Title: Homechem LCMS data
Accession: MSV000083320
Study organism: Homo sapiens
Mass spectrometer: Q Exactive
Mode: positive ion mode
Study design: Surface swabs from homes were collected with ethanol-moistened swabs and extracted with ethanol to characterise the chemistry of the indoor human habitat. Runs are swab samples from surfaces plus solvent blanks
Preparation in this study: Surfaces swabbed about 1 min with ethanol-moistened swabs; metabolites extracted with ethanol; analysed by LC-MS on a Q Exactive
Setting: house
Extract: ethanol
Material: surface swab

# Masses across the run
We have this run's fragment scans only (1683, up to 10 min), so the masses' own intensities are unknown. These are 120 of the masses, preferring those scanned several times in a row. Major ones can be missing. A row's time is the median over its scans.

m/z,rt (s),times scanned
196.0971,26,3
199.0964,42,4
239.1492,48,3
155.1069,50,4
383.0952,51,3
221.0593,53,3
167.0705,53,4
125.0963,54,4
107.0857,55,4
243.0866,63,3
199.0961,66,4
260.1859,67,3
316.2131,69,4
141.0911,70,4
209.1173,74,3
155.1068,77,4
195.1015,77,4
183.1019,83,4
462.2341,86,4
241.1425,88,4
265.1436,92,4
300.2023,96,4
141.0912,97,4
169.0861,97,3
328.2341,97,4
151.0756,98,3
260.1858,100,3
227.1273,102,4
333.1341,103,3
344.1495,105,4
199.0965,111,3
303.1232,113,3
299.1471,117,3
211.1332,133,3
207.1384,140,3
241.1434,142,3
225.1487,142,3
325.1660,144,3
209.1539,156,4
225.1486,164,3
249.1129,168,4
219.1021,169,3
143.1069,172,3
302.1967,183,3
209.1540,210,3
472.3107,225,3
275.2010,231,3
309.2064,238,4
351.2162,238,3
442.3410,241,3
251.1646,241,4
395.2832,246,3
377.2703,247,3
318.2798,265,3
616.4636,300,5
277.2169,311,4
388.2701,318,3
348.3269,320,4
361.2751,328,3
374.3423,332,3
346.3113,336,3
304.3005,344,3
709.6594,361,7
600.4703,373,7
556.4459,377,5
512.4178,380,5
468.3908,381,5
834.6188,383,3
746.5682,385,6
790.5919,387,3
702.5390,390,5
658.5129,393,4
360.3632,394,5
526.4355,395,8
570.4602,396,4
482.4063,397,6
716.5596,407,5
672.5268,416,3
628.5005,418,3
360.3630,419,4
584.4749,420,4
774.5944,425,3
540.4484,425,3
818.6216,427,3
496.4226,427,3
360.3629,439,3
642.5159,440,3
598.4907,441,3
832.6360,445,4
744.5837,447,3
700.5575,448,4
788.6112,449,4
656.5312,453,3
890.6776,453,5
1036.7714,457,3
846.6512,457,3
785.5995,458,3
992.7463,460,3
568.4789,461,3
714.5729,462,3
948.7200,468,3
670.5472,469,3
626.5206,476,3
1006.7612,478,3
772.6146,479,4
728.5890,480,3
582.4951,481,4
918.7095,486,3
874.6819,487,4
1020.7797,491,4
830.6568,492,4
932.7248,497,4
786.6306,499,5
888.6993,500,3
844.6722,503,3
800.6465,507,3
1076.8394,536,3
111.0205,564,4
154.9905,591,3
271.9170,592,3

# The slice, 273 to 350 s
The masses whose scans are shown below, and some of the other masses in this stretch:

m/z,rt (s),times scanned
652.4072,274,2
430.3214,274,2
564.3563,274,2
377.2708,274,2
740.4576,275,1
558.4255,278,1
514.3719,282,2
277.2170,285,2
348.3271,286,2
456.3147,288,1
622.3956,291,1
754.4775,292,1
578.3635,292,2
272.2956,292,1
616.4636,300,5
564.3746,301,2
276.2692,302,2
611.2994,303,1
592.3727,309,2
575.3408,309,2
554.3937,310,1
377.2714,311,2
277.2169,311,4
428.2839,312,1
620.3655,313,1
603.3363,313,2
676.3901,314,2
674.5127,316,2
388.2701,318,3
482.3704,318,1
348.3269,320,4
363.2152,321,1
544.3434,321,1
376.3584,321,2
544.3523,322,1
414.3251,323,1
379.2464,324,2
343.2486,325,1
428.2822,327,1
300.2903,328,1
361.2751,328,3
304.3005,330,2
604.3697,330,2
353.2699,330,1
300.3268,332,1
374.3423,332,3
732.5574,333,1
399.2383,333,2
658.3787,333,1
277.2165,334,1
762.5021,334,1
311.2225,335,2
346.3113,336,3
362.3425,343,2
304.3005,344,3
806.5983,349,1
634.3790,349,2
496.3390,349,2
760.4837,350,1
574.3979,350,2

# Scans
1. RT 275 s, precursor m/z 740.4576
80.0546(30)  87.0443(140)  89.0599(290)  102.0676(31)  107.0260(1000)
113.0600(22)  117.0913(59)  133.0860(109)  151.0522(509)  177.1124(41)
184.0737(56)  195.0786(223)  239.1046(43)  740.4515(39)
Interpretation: By mass alone: 133.0860 C6H13O3+, 117.0913 C6H13O2+, 89.0599 C4H9O2+, 87.0443 C4H7O2+.

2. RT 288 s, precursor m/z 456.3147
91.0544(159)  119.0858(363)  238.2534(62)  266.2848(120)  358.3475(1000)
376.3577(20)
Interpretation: Formula C25H45NO4S ([M+H]+), rings plus double bonds: 4. No structure assigned.
Fragment ions: 358.3475: C25H44N+ (loss of H2O4S); 266.2848: C18H36N+ (loss of C7H10O4S); 238.2534: C16H32N+; 119.0858: C9H11+; 91.0544: C7H7+

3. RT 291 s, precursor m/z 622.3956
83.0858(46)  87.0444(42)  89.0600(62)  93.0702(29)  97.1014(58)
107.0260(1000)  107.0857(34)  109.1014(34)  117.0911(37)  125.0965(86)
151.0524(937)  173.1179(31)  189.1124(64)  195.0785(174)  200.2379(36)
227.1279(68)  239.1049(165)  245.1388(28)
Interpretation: By mass alone: 125.0965 C8H13O+, 97.1014 C7H13+, 89.0600 C4H9O2+.

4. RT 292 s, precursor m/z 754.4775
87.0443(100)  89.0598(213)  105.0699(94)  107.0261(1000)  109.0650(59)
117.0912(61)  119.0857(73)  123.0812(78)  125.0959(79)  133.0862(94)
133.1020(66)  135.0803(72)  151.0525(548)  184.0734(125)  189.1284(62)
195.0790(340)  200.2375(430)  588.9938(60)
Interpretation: By mass alone: 135.0803 C9H11O+, 133.0862 C6H13O3+, 125.0959 C8H13O+, 119.0857 C9H11+, 117.0912 C6H13O2+, 109.0650 C7H9O+, 105.0699 C8H9+, 89.0598 C4H9O2+, 87.0443 C4H7O2+.

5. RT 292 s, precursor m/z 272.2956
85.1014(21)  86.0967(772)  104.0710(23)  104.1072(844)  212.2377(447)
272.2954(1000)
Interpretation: C17H38NO+; most likely C17H38NO as [M]+. No structure assigned.
Chance of each structure for C17H38NO [M]+: dodecyl-(2-hydroxypropyl)-dimethylazanium, CCCCCCCCCCCC[N+](C)(C)CC(C)O (0.45); something else (0.55)
Fragment ions: 272.2954: C17H38NO+ (precursor); 212.2377: C14H30N+ (loss of C3H8O); 104.1072: C5H14NO+ (loss of C12H24); 86.0967: C5H12N+ (loss of C12H26O)

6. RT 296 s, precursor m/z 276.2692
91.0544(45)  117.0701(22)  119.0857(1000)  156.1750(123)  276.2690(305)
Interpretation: The ion is C19H34N+. Class: Benzene and substituted derivatives.
Fragment ions: 276.2690: C19H34N+ (precursor); 156.1750: C10H22N+ (loss of C9H12); 119.0857: C9H11+ (loss of C10H23N); 91.0544: C7H7+ (loss of C12H27N)

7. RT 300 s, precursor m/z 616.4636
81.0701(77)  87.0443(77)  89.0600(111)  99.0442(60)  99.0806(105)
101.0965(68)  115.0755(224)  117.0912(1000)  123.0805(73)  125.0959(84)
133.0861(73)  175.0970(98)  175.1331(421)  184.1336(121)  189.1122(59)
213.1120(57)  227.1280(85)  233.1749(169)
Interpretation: Tentatively PPG (10), CC(O)COC(C)COC(C)COC(C)COC(C)COC(C)COC(C)COC(C)COC(C)COC(C)CO (C30H62O11, [M+NH4]+).
Chance of each structure for C30H62O11 [M+NH4]+: PPG (10), CC(O)COC(C)COC(C)COC(C)COC(C)COC(C)COC(C)COC(C)COC(C)COC(C)CO (0.67); CC(O)COC(C)COC(C)COC(C)COC(C)COCC(C)OCC(C)OCC(C)OCC(C)OCC(C)O (0.07); something else (0.26)
Fragment ions: 233.1749: C12H25O4+; 227.1280: C12H19O4+; 213.1120: C11H17O4+; 189.1122: C9H17O4+; 184.1336: C10H18NO2+; 175.1331: C9H19O3+; 175.0970: C8H15O4+; 133.0861: C6H13O3+; 125.0959: C8H13O+; 123.0805: C8H11O+; 117.0912: C6H13O2+; 115.0755: C6H11O2+; 101.0965: C6H13O+; 99.0806: C6H11O+; 99.0442: C5H7O2+; 89.0600: C4H9O2+; 87.0443: C4H7O2+; 81.0701: C6H9+

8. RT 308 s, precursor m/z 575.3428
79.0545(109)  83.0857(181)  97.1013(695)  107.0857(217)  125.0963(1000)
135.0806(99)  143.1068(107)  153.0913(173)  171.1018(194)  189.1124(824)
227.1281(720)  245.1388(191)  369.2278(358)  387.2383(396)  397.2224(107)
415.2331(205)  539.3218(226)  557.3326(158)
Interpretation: Ion formula probably C29H51O11+.
Fragment ions: 557.3326: C29H49O10+ (loss of H2O); 539.3218: C29H47O9+ (loss of 2 H2O); 415.2331: C21H35O8+ (loss of C8H16O3); 397.2224: C21H33O7+ (loss of C8H18O4); 387.2383: C20H35O7+ (loss of C9H16O4); 369.2278: C20H33O6+; 245.1388: C12H21O5+; 227.1281: C12H19O4+; 189.1124: C9H17O4+; 171.1018: C9H15O3+; 153.0913: C9H13O2+; 143.1068: C8H15O2+; 135.0806: C9H11O+; 125.0963: C8H13O+; 107.0857: C8H11+; 97.1013: C7H13+; 83.0857: C6H11+; 79.0545: C6H7+

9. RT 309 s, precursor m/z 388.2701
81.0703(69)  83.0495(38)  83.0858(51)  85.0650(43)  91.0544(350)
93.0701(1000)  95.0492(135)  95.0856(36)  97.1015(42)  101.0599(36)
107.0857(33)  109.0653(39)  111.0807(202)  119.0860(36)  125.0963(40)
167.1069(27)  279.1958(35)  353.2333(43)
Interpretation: The ion is C20H38NO6+. A better scan would help confirm this.
Fragment ions: 353.2333: C20H33O5+ (loss of H2O + NH3); 125.0963: C8H13O+; 111.0807: C7H11O+; 97.1015: C7H13+; 95.0492: C6H7O+; 93.0701: C7H9+; 91.0544: C7H7+; 85.0650: C5H9O+; 83.0858: C6H11+; 81.0703: C6H9+

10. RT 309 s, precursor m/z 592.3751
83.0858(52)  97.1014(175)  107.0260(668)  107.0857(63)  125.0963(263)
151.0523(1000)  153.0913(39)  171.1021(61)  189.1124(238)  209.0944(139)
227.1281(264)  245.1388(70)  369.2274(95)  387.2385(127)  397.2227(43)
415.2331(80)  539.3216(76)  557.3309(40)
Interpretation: Ion formula probably C26H58NO11S+. A better scan would help confirm this.

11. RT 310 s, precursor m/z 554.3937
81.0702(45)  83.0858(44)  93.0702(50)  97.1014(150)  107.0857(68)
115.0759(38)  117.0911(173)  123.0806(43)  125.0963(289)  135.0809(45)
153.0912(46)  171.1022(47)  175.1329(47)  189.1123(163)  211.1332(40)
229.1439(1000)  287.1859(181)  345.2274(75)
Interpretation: By mass alone: 125.0963 C8H13O+, 117.0911 C6H13O2+, 107.0857 C8H11+, 97.1014 C7H13+.

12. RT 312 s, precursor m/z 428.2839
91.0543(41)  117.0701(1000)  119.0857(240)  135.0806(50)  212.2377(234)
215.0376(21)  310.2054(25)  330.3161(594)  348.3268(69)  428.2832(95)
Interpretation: Formula candidates: C23H42NO4S+ 0.83. Top candidate: [M+H]+ of C23H41NO4S. Assuming C23H42NO4S+: fragments: 348.3268 C23H42NO+, 330.3161 C23H40N+, 212.2377 C14H30N+, 135.0806 C9H11O+, 119.0857 C9H11+, 117.0701 C9H9+, 91.0543 C7H7+.

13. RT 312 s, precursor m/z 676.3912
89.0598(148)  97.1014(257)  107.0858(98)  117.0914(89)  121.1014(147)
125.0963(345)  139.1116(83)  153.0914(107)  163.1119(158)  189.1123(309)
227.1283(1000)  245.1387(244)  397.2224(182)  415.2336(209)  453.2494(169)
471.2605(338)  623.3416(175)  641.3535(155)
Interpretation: Ion formula probably C33H58NO13+. This ion alone may not settle the call.
Fragment ions: 641.3535: C33H53O12+ (loss of H2O + NH3); 471.2605: C24H39O9+; 453.2494: C24H37O8+; 415.2336: C21H35O8+; 397.2224: C21H33O7+; 245.1387: C12H21O5+; 227.1283: C12H19O4+; 189.1123: C9H17O4+; 163.1119: C11H15O+; 153.0914: C9H13O2+; 139.1116: C9H15O+; 125.0963: C8H13O+; 121.1014: C9H13+; 117.0914: C6H13O2+; 107.0858: C8H11+; 97.1014: C7H13+; 89.0598: C4H9O2+

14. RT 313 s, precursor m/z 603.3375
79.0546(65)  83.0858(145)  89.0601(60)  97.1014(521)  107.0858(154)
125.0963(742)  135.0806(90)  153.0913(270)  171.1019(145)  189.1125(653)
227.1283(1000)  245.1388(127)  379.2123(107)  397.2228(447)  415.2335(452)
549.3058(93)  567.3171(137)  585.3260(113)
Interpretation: Ion formula probably C30H51O12+.
Fragment ions: 567.3171: C30H47O10+ (loss of 2 H2O); 549.3058: C30H45O9+ (loss of 3 H2O); 415.2335: C21H35O8+ (loss of C9H16O4); 397.2228: C21H33O7+; 379.2123: C21H31O6+; 245.1388: C12H21O5+; 227.1283: C12H19O4+; 189.1125: C9H17O4+; 171.1019: C9H15O3+; 153.0913: C9H13O2+; 135.0806: C9H11O+; 125.0963: C8H13O+; 107.0858: C8H11+; 97.1014: C7H13+; 89.0601: C4H9O2+; 83.0858: C6H11+; 79.0546: C6H7+

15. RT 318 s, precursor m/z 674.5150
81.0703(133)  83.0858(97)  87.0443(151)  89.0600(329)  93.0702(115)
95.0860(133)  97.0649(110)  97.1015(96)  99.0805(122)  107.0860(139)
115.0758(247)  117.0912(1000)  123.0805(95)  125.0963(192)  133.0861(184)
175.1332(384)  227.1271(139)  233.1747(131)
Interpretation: By mass alone: 133.0861 C6H13O3+, 125.0963 C8H13O+, 123.0805 C8H11O+, 117.0912 C6H13O2+, 115.0758 C6H11O2+, 107.0860 C8H11+, 99.0805 C6H11O+, 97.1015 C7H13+, 97.0649 C6H9O+, 95.0860 C7H11+, 93.0702 C7H9+, 89.0600 C4H9O2+, 87.0443 C4H7O2+, 83.0858 C6H11+, 81.0703 C6H9+.

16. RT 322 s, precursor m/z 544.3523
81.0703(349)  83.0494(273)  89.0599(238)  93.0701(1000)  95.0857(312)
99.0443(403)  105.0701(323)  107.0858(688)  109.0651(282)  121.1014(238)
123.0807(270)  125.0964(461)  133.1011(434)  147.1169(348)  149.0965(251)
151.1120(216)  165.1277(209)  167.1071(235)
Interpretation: Ion formula probably C25H54NO9S+. This ion alone may not settle the call.
Fragment ions: 167.1071: C10H15O2+; 165.1277: C11H17O+; 151.1120: C10H15O+; 149.0965: C10H13O+; 147.1169: C11H15+; 133.1011: C10H13+; 125.0964: C8H13O+; 123.0807: C8H11O+; 121.1014: C9H13+; 109.0651: C7H9O+; 107.0858: C8H11+; 105.0701: C8H9+; 99.0443: C5H7O2+; 95.0857: C7H11+; 93.0701: C7H9+; 89.0599: C4H9O2+; 83.0494: C5H7O+; 81.0703: C6H9+

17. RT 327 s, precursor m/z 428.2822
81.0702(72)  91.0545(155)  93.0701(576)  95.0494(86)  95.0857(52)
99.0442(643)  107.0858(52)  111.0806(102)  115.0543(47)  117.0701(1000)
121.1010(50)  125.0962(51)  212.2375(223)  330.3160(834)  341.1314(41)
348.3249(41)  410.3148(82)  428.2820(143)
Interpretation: By mass alone: 125.0962 C8H13O+, 117.0701 C9H9+, 111.0806 C7H11O+, 107.0858 C8H11+, 99.0442 C5H7O2+, 95.0857 C7H11+, 95.0494 C6H7O+, 93.0701 C7H9+, 91.0545 C7H7+, 81.0702 C6H9+.

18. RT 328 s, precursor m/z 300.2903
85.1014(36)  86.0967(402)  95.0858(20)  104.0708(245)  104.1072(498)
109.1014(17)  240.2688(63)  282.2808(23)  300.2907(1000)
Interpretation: C18H38NO2+; most likely C18H37NO2 as [M+H]+. No structure assigned.
Fragment ions: 300.2907: C18H38NO2+ (precursor); 240.2688: C16H34N+ (loss of C2H4O2); 104.1072: C5H14NO+ (loss of C13H24O); 104.0708: C4H10NO2+ (loss of C14H28); 95.0858: C7H11+; 86.0967: C5H12N+; 85.1014: C6H13+

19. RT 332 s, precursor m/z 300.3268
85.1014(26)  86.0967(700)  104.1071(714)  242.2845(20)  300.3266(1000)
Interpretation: C19H42NO+; most likely C19H42NO as [M]+. No structure assigned.
Chance of each structure for C19H42NO [M]+: 2-hydroxypropyl-dimethyl-tetradecylazanium, CCCCCCCCCCCCCC[N+](C)(C)CC(C)O (0.48); 3-hydroxypropyl-dimethyl-tetradecylazanium, CCCCCCCCCCCCCC[N+](C)(C)CCCO (0.05); something else (0.47)
Fragment ions: 300.3266: C19H42NO+ (precursor); 104.1071: C5H14NO+ (loss of C14H28); 86.0967: C5H12N+

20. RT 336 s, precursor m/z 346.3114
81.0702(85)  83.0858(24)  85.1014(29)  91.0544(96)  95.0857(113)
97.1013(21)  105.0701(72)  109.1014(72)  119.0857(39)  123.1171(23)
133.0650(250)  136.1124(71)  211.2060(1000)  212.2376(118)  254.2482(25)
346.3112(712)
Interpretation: C23H40NO+; most likely C23H40NO as [M]+. No structure assigned.
Chance of each structure for C23H40NO [M]+: CCCCCCCCCCC(=O)CCC[N+](C)(C)Cc1ccccc1 (in silico) (0.17); something else (0.83)
Fragment ions: 346.3112: C23H40NO+ (precursor); 212.2376: C14H30N+ (loss of C9H10O); 211.2060: C14H27O+ (loss of C9H13N); 136.1124: C9H14N+; 133.0650: C9H9O+; 109.1014: C8H13+; 105.0701: C8H9+; 95.0857: C7H11+; 91.0544: C7H7+; 81.0702: C6H9+

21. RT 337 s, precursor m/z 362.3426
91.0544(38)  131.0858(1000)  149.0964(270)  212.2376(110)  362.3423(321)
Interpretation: The ion is C24H44NO+.
Fragment ions: 362.3423: C24H44NO+ (precursor); 212.2376: C14H30N+ (loss of C10H14O); 149.0964: C10H13O+; 131.0858: C10H11+

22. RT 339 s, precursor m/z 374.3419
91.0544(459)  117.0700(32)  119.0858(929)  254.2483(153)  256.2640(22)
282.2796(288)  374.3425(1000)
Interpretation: C25H44NO+; most likely C25H43NO as [M+H]+. No structure assigned.
Chance of each structure for C25H43NO [M+H]+: CCCCCCCCCCCCCCCC(=O)NC(C)Cc1ccccc1 (in silico) (0.18); CCCCCCCCCCCCCCCC(=O)NCC(C)c1ccccc1 (in silico) (0.03); something else (0.79)
Fragment ions: 374.3425: C25H44NO+ (precursor); 282.2796: C18H36NO+ (loss of C7H8); 254.2483: C16H32NO+ (loss of C9H12); 119.0858: C9H11+; 91.0544: C7H7+

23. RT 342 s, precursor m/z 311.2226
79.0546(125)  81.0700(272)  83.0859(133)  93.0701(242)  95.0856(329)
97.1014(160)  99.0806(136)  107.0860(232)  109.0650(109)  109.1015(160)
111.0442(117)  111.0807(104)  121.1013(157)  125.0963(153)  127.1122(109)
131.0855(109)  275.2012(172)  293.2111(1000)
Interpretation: The ion is C18H31O4+.
Fragment ions: 293.2111: C18H29O3+ (loss of H2O); 275.2012: C18H27O2+ (loss of 2 H2O); 131.0855: C10H11+; 127.1122: C8H15O+ (loss of C10H16O3); 125.0963: C8H13O+ (loss of C10H18O3); 121.1013: C9H13+ (loss of C9H18O4); 111.0807: C7H11O+; 111.0442: C6H7O2+; 109.1015: C8H13+; 109.0650: C7H9O+; 107.0860: C8H11+; 99.0806: C6H11O+; 97.1014: C7H13+; 95.0856: C7H11+; 93.0701: C7H9+; 83.0859: C6H11+; 81.0700: C6H9+; 79.0546: C6H7+

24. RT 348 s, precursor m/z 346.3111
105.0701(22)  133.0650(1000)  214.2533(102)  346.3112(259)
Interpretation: The ion is C23H40NO+.
Fragment ions: 346.3112: C23H40NO+ (precursor); 214.2533: C14H32N+ (loss of C9H8O); 133.0650: C9H9O+

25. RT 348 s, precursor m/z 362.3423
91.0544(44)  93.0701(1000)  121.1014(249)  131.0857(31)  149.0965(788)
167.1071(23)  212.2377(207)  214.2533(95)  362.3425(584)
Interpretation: The ion is C24H44NO+.
Fragment ions: 362.3425: C24H44NO+ (precursor); 214.2533: C14H32N+ (loss of C10H12O); 212.2377: C14H30N+ (loss of C10H14O); 149.0965: C10H13O+; 121.1014: C9H13+; 93.0701: C7H9+; 91.0544: C7H7+

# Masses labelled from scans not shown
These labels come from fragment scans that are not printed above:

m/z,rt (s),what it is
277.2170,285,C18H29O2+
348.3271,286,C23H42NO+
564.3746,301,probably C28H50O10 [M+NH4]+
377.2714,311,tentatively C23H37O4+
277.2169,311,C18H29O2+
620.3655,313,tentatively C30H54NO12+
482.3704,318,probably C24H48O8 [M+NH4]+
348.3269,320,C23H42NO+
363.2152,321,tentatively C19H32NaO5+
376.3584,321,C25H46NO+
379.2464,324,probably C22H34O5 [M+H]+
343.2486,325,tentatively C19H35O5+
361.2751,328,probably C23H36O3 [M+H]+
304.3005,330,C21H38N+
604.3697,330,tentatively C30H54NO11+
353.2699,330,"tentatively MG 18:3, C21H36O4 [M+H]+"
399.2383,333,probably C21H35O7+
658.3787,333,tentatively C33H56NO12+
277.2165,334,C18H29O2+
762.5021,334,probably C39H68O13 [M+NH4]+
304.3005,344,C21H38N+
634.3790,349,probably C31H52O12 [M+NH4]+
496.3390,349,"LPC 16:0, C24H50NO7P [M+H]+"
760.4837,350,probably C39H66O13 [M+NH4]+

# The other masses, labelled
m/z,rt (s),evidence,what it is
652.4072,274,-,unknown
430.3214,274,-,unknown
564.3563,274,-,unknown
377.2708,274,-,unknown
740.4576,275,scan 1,unknown
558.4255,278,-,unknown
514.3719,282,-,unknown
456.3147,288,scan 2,probably C25H45NO4S [M+H]+
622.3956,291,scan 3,unknown
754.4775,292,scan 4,unknown
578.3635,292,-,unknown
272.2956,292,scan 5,probably C17H38NO [M]+
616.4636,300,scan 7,"tentatively PPG (10), C30H62O11 [M+NH4]+, usually a lab contaminant"
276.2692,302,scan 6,C19H34N+
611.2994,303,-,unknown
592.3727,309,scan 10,tentatively C26H58NO11S+
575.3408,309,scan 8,tentatively C29H51O11+
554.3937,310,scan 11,unknown
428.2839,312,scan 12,unknown
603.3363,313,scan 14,tentatively C30H51O12+
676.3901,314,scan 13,tentatively C33H58NO13+
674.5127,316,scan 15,unknown
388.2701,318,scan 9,probably C20H38NO6+
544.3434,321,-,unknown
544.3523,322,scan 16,tentatively C25H54NO9S+
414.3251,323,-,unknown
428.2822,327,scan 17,unknown
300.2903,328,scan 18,probably C18H37NO2 [M+H]+
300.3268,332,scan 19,probably C19H42NO [M]+
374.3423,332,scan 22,probably C25H43NO [M+H]+
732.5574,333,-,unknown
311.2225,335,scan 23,C18H31O4+
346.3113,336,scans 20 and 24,probably C23H40NO [M]+
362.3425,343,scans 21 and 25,C24H44NO+
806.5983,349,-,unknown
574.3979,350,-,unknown